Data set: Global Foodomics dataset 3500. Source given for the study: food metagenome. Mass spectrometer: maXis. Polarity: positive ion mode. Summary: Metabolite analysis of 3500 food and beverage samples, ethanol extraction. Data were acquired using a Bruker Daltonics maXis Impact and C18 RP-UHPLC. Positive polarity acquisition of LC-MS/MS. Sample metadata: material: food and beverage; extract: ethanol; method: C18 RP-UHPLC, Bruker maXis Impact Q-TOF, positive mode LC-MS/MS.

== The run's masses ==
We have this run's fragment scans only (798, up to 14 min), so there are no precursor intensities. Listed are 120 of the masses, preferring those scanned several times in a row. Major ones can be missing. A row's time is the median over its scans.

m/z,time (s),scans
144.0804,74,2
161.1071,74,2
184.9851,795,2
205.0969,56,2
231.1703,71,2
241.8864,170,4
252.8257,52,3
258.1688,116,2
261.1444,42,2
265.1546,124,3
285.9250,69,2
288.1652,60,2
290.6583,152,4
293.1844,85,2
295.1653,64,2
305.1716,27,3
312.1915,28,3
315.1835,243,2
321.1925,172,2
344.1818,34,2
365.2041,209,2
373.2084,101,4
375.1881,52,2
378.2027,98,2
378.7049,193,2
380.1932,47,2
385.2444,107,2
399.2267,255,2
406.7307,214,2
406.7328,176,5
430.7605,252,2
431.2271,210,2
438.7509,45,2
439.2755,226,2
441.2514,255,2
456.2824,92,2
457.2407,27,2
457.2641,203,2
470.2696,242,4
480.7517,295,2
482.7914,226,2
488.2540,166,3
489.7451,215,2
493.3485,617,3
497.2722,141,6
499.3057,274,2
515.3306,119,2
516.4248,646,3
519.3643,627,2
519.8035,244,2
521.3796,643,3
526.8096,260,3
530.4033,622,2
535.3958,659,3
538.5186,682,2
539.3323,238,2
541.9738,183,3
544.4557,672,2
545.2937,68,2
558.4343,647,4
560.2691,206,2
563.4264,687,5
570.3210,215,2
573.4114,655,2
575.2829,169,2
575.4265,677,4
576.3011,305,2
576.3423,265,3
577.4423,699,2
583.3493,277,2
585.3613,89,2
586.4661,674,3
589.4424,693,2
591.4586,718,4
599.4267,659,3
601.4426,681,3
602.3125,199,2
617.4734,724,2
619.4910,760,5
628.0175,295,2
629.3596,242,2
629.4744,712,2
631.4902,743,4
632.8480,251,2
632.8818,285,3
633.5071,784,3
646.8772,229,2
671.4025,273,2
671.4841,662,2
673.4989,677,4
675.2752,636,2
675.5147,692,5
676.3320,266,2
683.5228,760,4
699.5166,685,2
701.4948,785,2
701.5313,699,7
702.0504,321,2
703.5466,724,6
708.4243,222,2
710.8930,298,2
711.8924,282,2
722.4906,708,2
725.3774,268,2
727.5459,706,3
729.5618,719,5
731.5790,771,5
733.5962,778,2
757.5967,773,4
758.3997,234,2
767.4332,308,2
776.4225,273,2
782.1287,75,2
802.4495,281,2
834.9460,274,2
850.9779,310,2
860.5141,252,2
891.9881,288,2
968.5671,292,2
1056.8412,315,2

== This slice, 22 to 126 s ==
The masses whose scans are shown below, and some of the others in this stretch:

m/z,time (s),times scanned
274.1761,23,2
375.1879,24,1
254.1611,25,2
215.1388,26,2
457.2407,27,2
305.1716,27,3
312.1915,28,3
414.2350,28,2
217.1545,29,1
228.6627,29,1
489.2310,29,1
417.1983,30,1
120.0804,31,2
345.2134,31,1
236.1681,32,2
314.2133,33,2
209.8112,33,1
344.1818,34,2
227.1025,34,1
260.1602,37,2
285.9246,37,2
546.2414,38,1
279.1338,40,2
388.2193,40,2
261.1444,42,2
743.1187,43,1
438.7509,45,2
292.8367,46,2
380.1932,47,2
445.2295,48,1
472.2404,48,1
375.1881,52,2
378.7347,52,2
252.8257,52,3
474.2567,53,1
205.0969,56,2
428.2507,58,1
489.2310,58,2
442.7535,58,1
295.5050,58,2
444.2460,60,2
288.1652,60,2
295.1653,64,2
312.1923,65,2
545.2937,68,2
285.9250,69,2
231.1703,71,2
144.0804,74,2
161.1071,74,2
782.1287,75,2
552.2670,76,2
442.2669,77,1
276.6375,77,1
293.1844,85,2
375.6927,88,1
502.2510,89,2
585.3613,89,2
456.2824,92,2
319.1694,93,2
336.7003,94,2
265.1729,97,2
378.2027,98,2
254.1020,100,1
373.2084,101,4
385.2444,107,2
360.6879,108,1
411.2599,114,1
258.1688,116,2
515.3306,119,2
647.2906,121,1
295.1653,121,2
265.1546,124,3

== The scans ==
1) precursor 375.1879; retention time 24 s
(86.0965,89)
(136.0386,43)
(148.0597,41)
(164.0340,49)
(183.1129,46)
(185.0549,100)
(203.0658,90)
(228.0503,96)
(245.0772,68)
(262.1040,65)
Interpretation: C15H27N4O7+; most likely C15H26N4O7 as [M+H]+. No structure assigned.
Annotated peaks: 86.0965 C5H12N+; 136.0386 C7H6NO2+; 148.0597 C5H10NO4+; 164.0340 C8H6NO3+; 183.1129 C9H15N2O2+; 185.0549 C7H9N2O4+; 203.0658 C7H11N2O5+; 228.0503 C9H10NO6+; 245.0772 C9H13N2O6+
Candidates for C15H26N4O7 [M+H]+, with the chance of each: Leu-Asn-Glu, CC(C)CC(N)C(=O)NC(CC(N)=O)C(=O)NC(CCC(=O)O)C(=O)O 7%; Ile-Asn-Glu, CCC(C)C(N)C(=O)NC(CC(N)=O)C(=O)NC(CCC(=O)O)C(=O)O 6%; something else 87%

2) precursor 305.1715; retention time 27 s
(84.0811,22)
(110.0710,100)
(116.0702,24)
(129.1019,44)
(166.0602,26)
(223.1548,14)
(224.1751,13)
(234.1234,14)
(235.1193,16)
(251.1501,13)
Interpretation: Small ions: 116.0702 C5H10NO2+, 84.0811 C5H10N+. Commonly read as 84.0811 (lysine or pipecolate immonium), though other structures fit. Formula: undetermined. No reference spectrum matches.

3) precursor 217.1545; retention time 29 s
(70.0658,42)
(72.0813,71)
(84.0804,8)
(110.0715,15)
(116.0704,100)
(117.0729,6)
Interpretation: C10H21N2O3+; most likely C10H20N2O3 as [M+H]+. No structure assigned. Class: Carboxylic acids and derivatives. This scan alone may not settle the call.
Annotated peaks: 70.0658 C4H8N+; 72.0813 C4H10N+; 84.0804 C5H10N+; 116.0704 C5H10NO2+
Candidates for C10H20N2O3 [M+H]+, with the chance of each: Valylvaline, CC(C)C(N)C(=O)NC(C(=O)O)C(C)C 14%; something else 86%

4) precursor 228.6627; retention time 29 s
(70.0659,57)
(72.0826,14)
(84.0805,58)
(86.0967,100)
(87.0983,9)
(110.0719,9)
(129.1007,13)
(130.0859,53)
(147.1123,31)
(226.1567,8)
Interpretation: Formula: undetermined. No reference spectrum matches.

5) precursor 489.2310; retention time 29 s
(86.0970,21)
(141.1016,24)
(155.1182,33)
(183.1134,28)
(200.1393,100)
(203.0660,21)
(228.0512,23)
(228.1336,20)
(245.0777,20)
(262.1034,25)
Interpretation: Small ions: 155.1182 C8H15N2O+, 86.0970 C5H12N+. Commonly read as 86.0970 (leucine or isoleucine immonium), though other structures fit. Formula candidates: C24H33N4O7+, score 0.12. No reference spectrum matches.

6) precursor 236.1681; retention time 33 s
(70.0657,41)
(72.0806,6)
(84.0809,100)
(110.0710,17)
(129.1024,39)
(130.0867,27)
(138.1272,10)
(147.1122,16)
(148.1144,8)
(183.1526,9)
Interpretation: Small ions: 72.0806 C4H10N+. Formula: undetermined. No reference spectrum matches.

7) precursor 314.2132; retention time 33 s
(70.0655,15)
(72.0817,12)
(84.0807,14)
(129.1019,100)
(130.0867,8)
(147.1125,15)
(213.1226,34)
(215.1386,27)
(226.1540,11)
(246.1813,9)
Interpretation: Small ions: 130.0867 C6H12NO2+, 84.0807 C5H10N+, 72.0817 C4H10N+, 70.0655 C4H8N+. Commonly read as 70.0655 (proline immonium), though other structures fit. Formula: undetermined. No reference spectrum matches.

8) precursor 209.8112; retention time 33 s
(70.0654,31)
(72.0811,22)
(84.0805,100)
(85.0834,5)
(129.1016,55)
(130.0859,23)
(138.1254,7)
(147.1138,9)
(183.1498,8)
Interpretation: Formula: undetermined. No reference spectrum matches.

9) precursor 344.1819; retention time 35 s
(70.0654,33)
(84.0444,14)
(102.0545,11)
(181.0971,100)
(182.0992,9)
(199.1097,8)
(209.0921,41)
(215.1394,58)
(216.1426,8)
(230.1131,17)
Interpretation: Tentatively Glu-Pro-Val, CC(C)C(NC(=O)C1CCCN1C(=O)C(N)CCC(=O)O)C(=O)O or a related isomer (C15H25N3O6, [M+H]+).
Annotated peaks: 70.0654 C4H8N+; 84.0444 C4H6NO+; 102.0545 C4H8NO2+; 181.0971 C9H13N2O2+; 209.0921 C10H13N2O3+; 215.1394 C10H19N2O3+; 230.1131 C9H16N3O4+

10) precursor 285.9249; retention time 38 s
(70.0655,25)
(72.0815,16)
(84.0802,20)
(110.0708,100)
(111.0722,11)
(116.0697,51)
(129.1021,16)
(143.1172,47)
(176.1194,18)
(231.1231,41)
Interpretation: Small ions: 84.0802 C5H10N+, 72.0815 C4H10N+, 70.0655 C4H8N+. Commonly read as 84.0802 (lysine or pipecolate immonium), 70.0655 (proline immonium), though other structures fit. Formula: undetermined. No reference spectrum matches.

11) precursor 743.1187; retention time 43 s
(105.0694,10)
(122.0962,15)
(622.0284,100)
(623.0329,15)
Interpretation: Small ions: 122.0962 C8H12N+, 105.0694 C8H9+. Formula: undetermined. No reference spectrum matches.

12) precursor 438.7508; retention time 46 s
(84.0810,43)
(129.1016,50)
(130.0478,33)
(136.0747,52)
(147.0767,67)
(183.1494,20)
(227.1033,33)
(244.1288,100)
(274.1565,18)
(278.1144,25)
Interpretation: Small ions: 84.0810 C5H10N+. Commonly read as 84.0810 (lysine or pipecolate immonium), though other structures fit. Formula: undetermined. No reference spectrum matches.

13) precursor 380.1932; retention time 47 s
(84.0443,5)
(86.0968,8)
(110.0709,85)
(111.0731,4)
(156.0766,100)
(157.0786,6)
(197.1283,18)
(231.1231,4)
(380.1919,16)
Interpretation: Best ion formula, uncertain: C17H26N5O5+.
Annotated peaks: 84.0443 C4H6NO+; 86.0968 C5H12N+; 110.0709 C5H8N3+; 156.0766 C6H10N3O2+; 197.1283 C10H17N2O2+; 380.1919 C17H26N5O5+ (precursor)

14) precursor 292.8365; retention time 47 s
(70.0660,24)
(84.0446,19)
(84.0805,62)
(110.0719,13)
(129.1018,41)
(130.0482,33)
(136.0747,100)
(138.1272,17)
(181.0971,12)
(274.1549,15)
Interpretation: Small ions: 84.0805 C5H10N+, 84.0446 C4H6NO+, 70.0660 C4H8N+. Commonly read as 84.0805 (lysine or pipecolate immonium), 84.0446 (glutamate or glutamine fragment), 70.0660 (proline immonium), though other structures fit. Formula: undetermined. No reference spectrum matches.

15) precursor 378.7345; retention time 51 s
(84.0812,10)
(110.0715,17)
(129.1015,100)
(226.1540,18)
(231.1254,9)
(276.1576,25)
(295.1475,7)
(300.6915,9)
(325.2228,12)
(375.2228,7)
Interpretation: Small ions: 84.0812 C5H10N+. Formula: undetermined. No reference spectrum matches.

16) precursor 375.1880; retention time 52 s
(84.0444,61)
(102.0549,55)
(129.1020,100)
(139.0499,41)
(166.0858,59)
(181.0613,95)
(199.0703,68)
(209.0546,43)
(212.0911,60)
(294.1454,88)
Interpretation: Tentatively Glu-Asn-Leu, CC(C)CC(NC(=O)C(CC(N)=O)NC(=O)C(N)CCC(=O)O)C(=O)O or a related isomer (C15H26N4O7, [M+H]+).
Annotated peaks: 84.0444 C4H6NO+; 102.0549 C4H8NO2+; 129.1020 C6H13N2O+; 139.0499 C6H7N2O2+; 166.0858 C9H12NO2+; 181.0613 C8H9N2O3+; 199.0703 C8H11N2O4+; 212.0911 C10H14NO4+; 294.1454 C14H20N3O4+
Candidates for C15H26N4O7 [M+H]+, with the chance of each: Glu-Asn-Leu, CC(C)CC(NC(=O)C(CC(N)=O)NC(=O)C(N)CCC(=O)O)C(=O)O 21%; Glu-Asn-Ile, CCC(C)C(NC(=O)C(CC(N)=O)NC(=O)C(N)CCC(=O)O)C(=O)O 7%; something else 72%

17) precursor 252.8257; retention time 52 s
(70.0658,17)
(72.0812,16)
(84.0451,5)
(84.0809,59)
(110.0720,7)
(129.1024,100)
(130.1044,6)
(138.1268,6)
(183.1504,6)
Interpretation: Formula: undetermined. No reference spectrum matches.

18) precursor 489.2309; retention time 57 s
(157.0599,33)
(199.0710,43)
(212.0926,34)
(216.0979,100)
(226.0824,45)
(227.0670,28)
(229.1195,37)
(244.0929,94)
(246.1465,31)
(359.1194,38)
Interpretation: Tentatively CCC(C)C(NC(=O)C(CC(N)=O)NC(=O)C(CCC(=O)O)NC(=O)C(N)CC(N)=O)C(=O)O or a related isomer (C19H32N6O9, [M+H]+).
Annotated peaks: 157.0599 C6H9N2O3+; 216.0979 C8H14N3O4+; 226.0824 C9H12N3O4+; 229.1195 C11H13N6+; 244.0929 C9H14N3O5+; 359.1194 C13H19N4O8+
Candidates for C19H32N6O9 [M+H]+, with the chance of each: CCC(C)C(NC(=O)C(CC(N)=O)NC(=O)C(CCC(=O)O)NC(=O)C(N)CC(N)=O)C(=O)O 25%; CC(C)CC(NC(=O)C(CC(N)=O)NC(=O)C(CCC(=O)O)NC(=O)C(N)CC(N)=O)C(=O)O (in silico) 8%; something else 67%

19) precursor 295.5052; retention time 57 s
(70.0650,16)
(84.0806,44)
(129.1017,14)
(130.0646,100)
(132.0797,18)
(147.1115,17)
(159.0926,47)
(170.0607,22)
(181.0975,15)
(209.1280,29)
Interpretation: Small ions: 84.0806 C5H10N+, 70.0650 C4H8N+. Commonly read as 84.0806 (lysine or pipecolate immonium), 70.0650 (proline immonium), though other structures fit. Formula: undetermined. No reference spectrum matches.

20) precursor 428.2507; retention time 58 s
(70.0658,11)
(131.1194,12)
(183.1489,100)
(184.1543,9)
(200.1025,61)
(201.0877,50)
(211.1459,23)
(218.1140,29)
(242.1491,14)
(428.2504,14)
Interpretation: Tentatively CC(C)CC(NC(=O)C1CCCN1)C(=O)NC(CCC(N)=O)C(=O)NC(C)C(=O)O or a related isomer (C19H33N5O6, [M+H]+). Class: Polypeptides.
Annotated peaks: 70.0658 C4H8N+; 183.1489 C10H19N2O+; 200.1025 C8H14N3O3+; 201.0877 C8H13N2O4+; 211.1459 C16H19+; 242.1491 C11H20N3O3+; 428.2504 C19H34N5O6+ (precursor)
Candidates for C19H33N5O6 [M+H]+, with the chance of each: CC(C)CC(NC(=O)C1CCCN1)C(=O)NC(CCC(N)=O)C(=O)NC(C)C(=O)O 32%; CCC(C)C(NC(=O)C1CCCN1)C(=O)NC(CCC(N)=O)C(=O)NC(C)C(=O)O 25%; something else 43%

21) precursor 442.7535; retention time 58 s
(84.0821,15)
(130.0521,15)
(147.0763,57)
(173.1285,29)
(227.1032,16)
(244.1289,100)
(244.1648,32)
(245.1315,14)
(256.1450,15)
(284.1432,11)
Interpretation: Formula: undetermined. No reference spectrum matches.

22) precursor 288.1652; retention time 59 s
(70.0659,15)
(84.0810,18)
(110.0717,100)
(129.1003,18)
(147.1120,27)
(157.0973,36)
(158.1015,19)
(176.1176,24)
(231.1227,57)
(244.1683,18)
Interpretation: Small ions: 147.1120 C6H15N2O2+, 84.0810 C5H10N+, 70.0659 C4H8N+. Commonly read as 84.0810 (lysine or pipecolate immonium), 70.0659 (proline immonium), though other structures fit. Formula: undetermined. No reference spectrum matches.

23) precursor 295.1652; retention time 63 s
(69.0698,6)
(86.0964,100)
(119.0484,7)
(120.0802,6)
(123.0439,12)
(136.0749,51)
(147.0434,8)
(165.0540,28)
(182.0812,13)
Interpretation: Tentatively H-Leu-Tyr-OH, CC(C)CC(N)C(=O)NC(Cc1ccc(O)cc1)C(=O)O or a related isomer (C15H22N2O4, [M+H]+). Class: Carboxylic acids and derivatives.
Annotated peaks: 69.0698 C5H9+; 86.0964 C5H12N+; 119.0484 C8H7O+; 120.0802 C8H10N+; 123.0439 C7H7O2+; 136.0749 C8H10NO+; 147.0434 C9H7O2+; 165.0540 C9H9O3+; 182.0812 C9H12NO3+

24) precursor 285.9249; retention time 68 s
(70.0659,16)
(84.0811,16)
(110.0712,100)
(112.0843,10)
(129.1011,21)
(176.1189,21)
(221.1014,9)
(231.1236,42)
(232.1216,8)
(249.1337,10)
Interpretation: Small ions: 84.0811 C5H10N+, 70.0659 C4H8N+. Commonly read as 84.0811 (lysine or pipecolate immonium), 70.0659 (proline immonium), though other structures fit. Formula: undetermined. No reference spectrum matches.

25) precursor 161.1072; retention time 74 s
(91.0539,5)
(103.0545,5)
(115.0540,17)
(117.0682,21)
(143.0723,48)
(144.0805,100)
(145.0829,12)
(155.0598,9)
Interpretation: Likely Tryptamine, NCCc1c[nH]c2ccccc12 (C10H12N2, [M+H]+). Class: Indoles and derivatives.
Annotated peaks: 91.0539 C7H7+ (loss of C3H6N2); 103.0545 C8H7+ (loss of C2H6N2); 115.0540 C9H7+ (loss of CH6N2); 143.0723 C10H9N+•; 144.0805 C10H10N+ (loss of NH3)
Candidates for C10H12N2 [M+H]+, with the chance of each: Tryptamine, NCCc1c[nH]c2ccccc12 83%; something else 17%

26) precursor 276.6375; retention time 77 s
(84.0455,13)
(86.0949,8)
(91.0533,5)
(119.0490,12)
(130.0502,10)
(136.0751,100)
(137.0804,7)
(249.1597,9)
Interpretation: Formula: undetermined. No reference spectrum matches.

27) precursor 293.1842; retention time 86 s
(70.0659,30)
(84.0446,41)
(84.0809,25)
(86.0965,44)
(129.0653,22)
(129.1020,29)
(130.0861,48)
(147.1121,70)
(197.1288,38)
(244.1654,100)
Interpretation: Best ion formula, uncertain: C16H25N2O3+. The call may need more than this one scan.
Annotated peaks: 70.0659 C4H8N+; 84.0446 C4H6NO+; 84.0809 C5H10N+; 86.0965 C5H12N+; 129.0653 C5H9N2O2+; 129.1020 C6H13N2O+; 130.0861 C6H12NO2+; 147.1121 C6H15N2O2+; 197.1288 C10H17N2O2+ (loss of C6H8O)

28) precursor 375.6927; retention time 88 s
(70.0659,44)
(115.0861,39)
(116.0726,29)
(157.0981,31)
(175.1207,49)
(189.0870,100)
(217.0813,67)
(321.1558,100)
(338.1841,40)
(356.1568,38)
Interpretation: Small ions: 115.0861 C5H11N2O+, 70.0659 C4H8N+. Commonly read as 70.0659 (proline immonium), though other structures fit. Formula: undetermined. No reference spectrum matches.

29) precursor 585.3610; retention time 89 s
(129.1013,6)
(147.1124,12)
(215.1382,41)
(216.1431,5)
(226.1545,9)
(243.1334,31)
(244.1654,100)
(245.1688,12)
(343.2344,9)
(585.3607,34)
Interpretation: Tentatively CCC(C)C(NC(=O)C(N)CCC(=O)O)C(=O)NC(C(=O)N1CCCC1C(=O)NC(CCCCN)C(=O)O)C(C)C or a related isomer (C27H48N6O8, [M+H]+). Class: Polypeptides.
Annotated peaks: 129.1013 C6H13N2O+; 147.1124 C6H15N2O2+; 215.1382 C10H19N2O3+; 226.1545 C11H20N3O2+; 244.1654 C11H22N3O3+; 585.3607 C27H49N6O8+ (precursor)
Candidates for C27H48N6O8 [M+H]+, with the chance of each: CCC(C)C(NC(=O)C(N)CCC(=O)O)C(=O)NC(C(=O)N1CCCC1C(=O)NC(CCCCN)C(=O)O)C(C)C 21%; something else 79%

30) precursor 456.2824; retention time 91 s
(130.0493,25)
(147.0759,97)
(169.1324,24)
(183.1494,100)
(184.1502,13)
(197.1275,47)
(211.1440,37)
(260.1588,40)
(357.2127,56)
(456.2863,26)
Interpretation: Best ion formula, uncertain: C21H38N5O6+. This scan alone may not settle the call.
Annotated peaks: 130.0493 C5H8NO3+; 147.0759 C5H11N2O3+; 169.1324 C9H17N2O+; 183.1494 C10H19N2O+; 197.1275 C10H17N2O2+; 211.1440 C11H19N2O2+; 260.1588 C11H22N3O4+; 357.2127 C16H29N4O5+ (loss of C5H9NO)

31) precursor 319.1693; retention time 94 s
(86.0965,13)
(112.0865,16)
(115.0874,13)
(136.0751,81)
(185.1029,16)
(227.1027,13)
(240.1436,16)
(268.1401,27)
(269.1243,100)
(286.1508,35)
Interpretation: Small ions: 86.0965 C5H12N+. Formula: undetermined. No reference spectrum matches.

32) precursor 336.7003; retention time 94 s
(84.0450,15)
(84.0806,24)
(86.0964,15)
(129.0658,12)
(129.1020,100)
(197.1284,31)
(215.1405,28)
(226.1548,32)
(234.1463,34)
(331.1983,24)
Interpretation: Small ions: 86.0964 C5H12N+, 84.0806 C5H10N+, 84.0450 C4H6NO+. Commonly read as 86.0964 (leucine or isoleucine immonium), 84.0806 (lysine or pipecolate immonium), 84.0450 (glutamate or glutamine fragment), though other structures fit. Formula: undetermined. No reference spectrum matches.

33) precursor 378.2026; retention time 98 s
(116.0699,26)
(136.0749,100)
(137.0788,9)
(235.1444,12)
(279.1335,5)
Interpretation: [M+H]+ of C19H27N3O5; probably Tyr-Val-Pro, CC(C)C(NC(=O)C(N)Cc1ccc(O)cc1)C(=O)N1CCCC1C(=O)O or a near isomer. Class: Carboxylic acids and derivatives.
Annotated peaks: 116.0699 C5H10NO2+; 136.0749 C8H10NO+; 235.1444 C13H19N2O2+; 279.1335 C14H19N2O4+ (loss of C5H9NO)

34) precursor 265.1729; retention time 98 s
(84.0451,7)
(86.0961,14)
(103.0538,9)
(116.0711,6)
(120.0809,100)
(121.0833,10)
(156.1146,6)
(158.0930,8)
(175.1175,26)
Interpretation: Small ions: 120.0809 C8H10N+, 103.0538 C8H7+, 86.0961 C5H12N+. Commonly read as 120.0809 (phenylalanine immonium), though other structures fit. Formula candidates: C15H25N2S+, score 0.12. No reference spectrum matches.

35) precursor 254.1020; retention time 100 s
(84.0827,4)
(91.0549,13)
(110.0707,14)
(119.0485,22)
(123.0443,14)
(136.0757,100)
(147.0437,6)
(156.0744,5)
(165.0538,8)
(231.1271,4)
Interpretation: [M+H]+ of C12H15NO5; best candidate, uncertain: N-Lactoyl-tyrosine (N-Lac-Tyr), CC(O)C(=O)NC(Cc1ccc(O)cc1)C(=O)O. Class: Carboxylic acids and derivatives.
Annotated peaks: 91.0549 C7H7+; 119.0485 C8H7O+; 123.0443 C7H7O2+; 136.0757 C8H10NO+; 147.0437 C9H7O2+; 165.0538 C9H9O3+ (loss of C3H7NO2)
Candidates for C12H15NO5 [M+H]+, with the chance of each: N-Lactoyl-tyrosine (N-Lac-Tyr), CC(O)C(=O)NC(Cc1ccc(O)cc1)C(=O)O 66%; something else 34%

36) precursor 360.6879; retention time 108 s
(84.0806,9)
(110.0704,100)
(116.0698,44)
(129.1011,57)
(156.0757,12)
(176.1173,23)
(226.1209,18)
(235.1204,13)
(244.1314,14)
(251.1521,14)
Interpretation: Small ions: 156.0757 C6H10N3O2+, 116.0698 C5H10NO2+, 110.0704 C5H8N3+, 84.0806 C5H10N+. Commonly read as 110.0704 (histidine immonium), though other structures fit. Formula: undetermined. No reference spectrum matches.

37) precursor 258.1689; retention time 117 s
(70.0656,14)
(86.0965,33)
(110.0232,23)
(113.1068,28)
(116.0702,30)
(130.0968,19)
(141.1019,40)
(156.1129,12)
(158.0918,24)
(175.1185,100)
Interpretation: Best ion formula, uncertain: C13H24NO4+. The call may need more than this one scan.
Annotated peaks: 70.0656 C4H8N+; 86.0965 C5H12N+; 110.0232 C5H4NO2+; 116.0702 C5H10NO2+
Candidates for C13H23NO4 [M+H]+, with the chance of each: 4-oxo-4-(2,2,6,6-tetramethylpiperidin-4-yl)oxybutanoic acid, CC1(C)CC(OC(=O)CCC(=O)O)CC(C)(C)N1 22%; something else 78%

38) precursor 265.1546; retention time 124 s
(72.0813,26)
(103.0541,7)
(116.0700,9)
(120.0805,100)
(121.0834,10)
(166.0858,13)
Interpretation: C14H21N2O3+; most likely C14H20N2O3 as [M+H]+. No structure assigned. Class: Carboxylic acids and derivatives.
Annotated peaks: 72.0813 C4H10N+; 103.0541 C8H7+; 116.0700 C5H10NO2+; 120.0805 C8H10N+; 166.0858 C9H12NO2+ (loss of C5H9NO)
Candidates for C14H20N2O3 [M+H]+, with the chance of each: Valylphenylalanine, CC(C)C(N)C(=O)NC(Cc1ccccc1)C(=O)O 10%; something else 90%

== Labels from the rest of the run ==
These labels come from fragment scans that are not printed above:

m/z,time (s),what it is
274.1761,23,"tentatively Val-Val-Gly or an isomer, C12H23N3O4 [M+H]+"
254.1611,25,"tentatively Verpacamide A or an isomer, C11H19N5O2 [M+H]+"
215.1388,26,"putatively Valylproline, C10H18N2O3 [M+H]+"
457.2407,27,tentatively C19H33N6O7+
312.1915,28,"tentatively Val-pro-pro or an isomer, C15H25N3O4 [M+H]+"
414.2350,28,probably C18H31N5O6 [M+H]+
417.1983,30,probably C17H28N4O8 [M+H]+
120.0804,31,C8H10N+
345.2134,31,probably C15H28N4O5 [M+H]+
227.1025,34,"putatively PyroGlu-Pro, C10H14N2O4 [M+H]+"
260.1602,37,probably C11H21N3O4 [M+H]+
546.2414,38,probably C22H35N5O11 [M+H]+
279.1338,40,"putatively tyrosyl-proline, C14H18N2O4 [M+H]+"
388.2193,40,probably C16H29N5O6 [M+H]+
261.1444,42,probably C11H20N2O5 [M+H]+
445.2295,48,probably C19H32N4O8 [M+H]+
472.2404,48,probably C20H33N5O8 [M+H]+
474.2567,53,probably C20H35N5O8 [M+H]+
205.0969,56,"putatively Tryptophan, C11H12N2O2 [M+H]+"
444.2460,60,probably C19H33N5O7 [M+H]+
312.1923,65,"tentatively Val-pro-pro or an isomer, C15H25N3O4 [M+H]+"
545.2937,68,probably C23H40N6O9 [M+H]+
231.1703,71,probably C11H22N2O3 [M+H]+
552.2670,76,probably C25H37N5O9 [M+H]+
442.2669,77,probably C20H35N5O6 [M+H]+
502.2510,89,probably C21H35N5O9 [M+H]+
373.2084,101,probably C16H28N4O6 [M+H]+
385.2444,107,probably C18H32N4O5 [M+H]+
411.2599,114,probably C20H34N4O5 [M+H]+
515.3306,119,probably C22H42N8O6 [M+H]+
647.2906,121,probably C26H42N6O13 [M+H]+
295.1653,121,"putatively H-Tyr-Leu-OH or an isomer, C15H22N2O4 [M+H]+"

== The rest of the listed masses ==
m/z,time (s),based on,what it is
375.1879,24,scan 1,probably C15H26N4O7 [M+H]+
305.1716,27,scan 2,unknown
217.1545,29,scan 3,probably C10H20N2O3 [M+H]+
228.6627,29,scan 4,unknown
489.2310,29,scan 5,unknown
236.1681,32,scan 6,unknown
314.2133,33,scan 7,unknown
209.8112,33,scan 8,unknown
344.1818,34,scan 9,"tentatively Glu-Pro-Val or an isomer, C15H25N3O6 [M+H]+"
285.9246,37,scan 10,unknown
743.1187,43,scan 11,unknown
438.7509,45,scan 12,unknown
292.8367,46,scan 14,unknown
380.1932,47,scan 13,tentatively C17H26N5O5+
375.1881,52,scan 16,"tentatively Glu-Asn-Leu or an isomer, C15H26N4O7 [M+H]+"
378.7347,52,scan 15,unknown
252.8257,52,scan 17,unknown
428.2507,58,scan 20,"tentatively CC(C)CC(NC(=O)C1CCCN1)C(=O)NC(CCC(N)=O)C(=O)NC(C)C(=O)O or an isomer, C19H33N5O6 [M+H]+"
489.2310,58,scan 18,"tentatively CCC(C)C(NC(=O)C(CC(N)=O)NC(=O)C(CCC(=O)O)NC(=O)C(N)CC(N)=O)C(=O)O or an isomer, C19H32N6O9 [M+H]+"
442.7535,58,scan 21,unknown
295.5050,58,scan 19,unknown
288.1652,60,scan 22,unknown
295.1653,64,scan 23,"tentatively H-Leu-Tyr-OH or an isomer, C15H22N2O4 [M+H]+"
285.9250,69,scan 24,unknown
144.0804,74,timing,probably [M+H-NH3]+ of the molecule that gives 161.1071 (likely Tryptamine)
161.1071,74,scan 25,"likely Tryptamine, C10H12N2 [M+H]+"
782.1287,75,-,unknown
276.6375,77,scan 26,unknown
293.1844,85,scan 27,tentatively C16H25N2O3+
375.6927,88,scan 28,unknown
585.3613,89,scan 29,"tentatively CCC(C)C(NC(=O)C(N)CCC(=O)O)C(=O)NC(C(=O)N1CCCC1C(=O)NC(CCCCN)C(=O)O)C(C)C or an isomer, C27H48N6O8 [M+H]+"
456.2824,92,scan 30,tentatively C21H38N5O6+
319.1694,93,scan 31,unknown
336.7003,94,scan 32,unknown
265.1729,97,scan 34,unknown
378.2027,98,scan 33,"likely Tyr-Val-Pro or an isomer, C19H27N3O5 [M+H]+"
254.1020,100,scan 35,"tentatively N-Lactoyl-tyrosine (N-Lac-Tyr), C12H15NO5 [M+H]+"
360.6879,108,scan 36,unknown
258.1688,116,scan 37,tentatively C13H24NO4+
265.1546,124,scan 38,probably C14H20N2O3 [M+H]+

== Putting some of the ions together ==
- At 74 s, 2 masses probably come from one molecule, likely Tryptamine (C10H12N2): 161.1071 [M+H]+ and 144.0804 [M+H-NH3]+.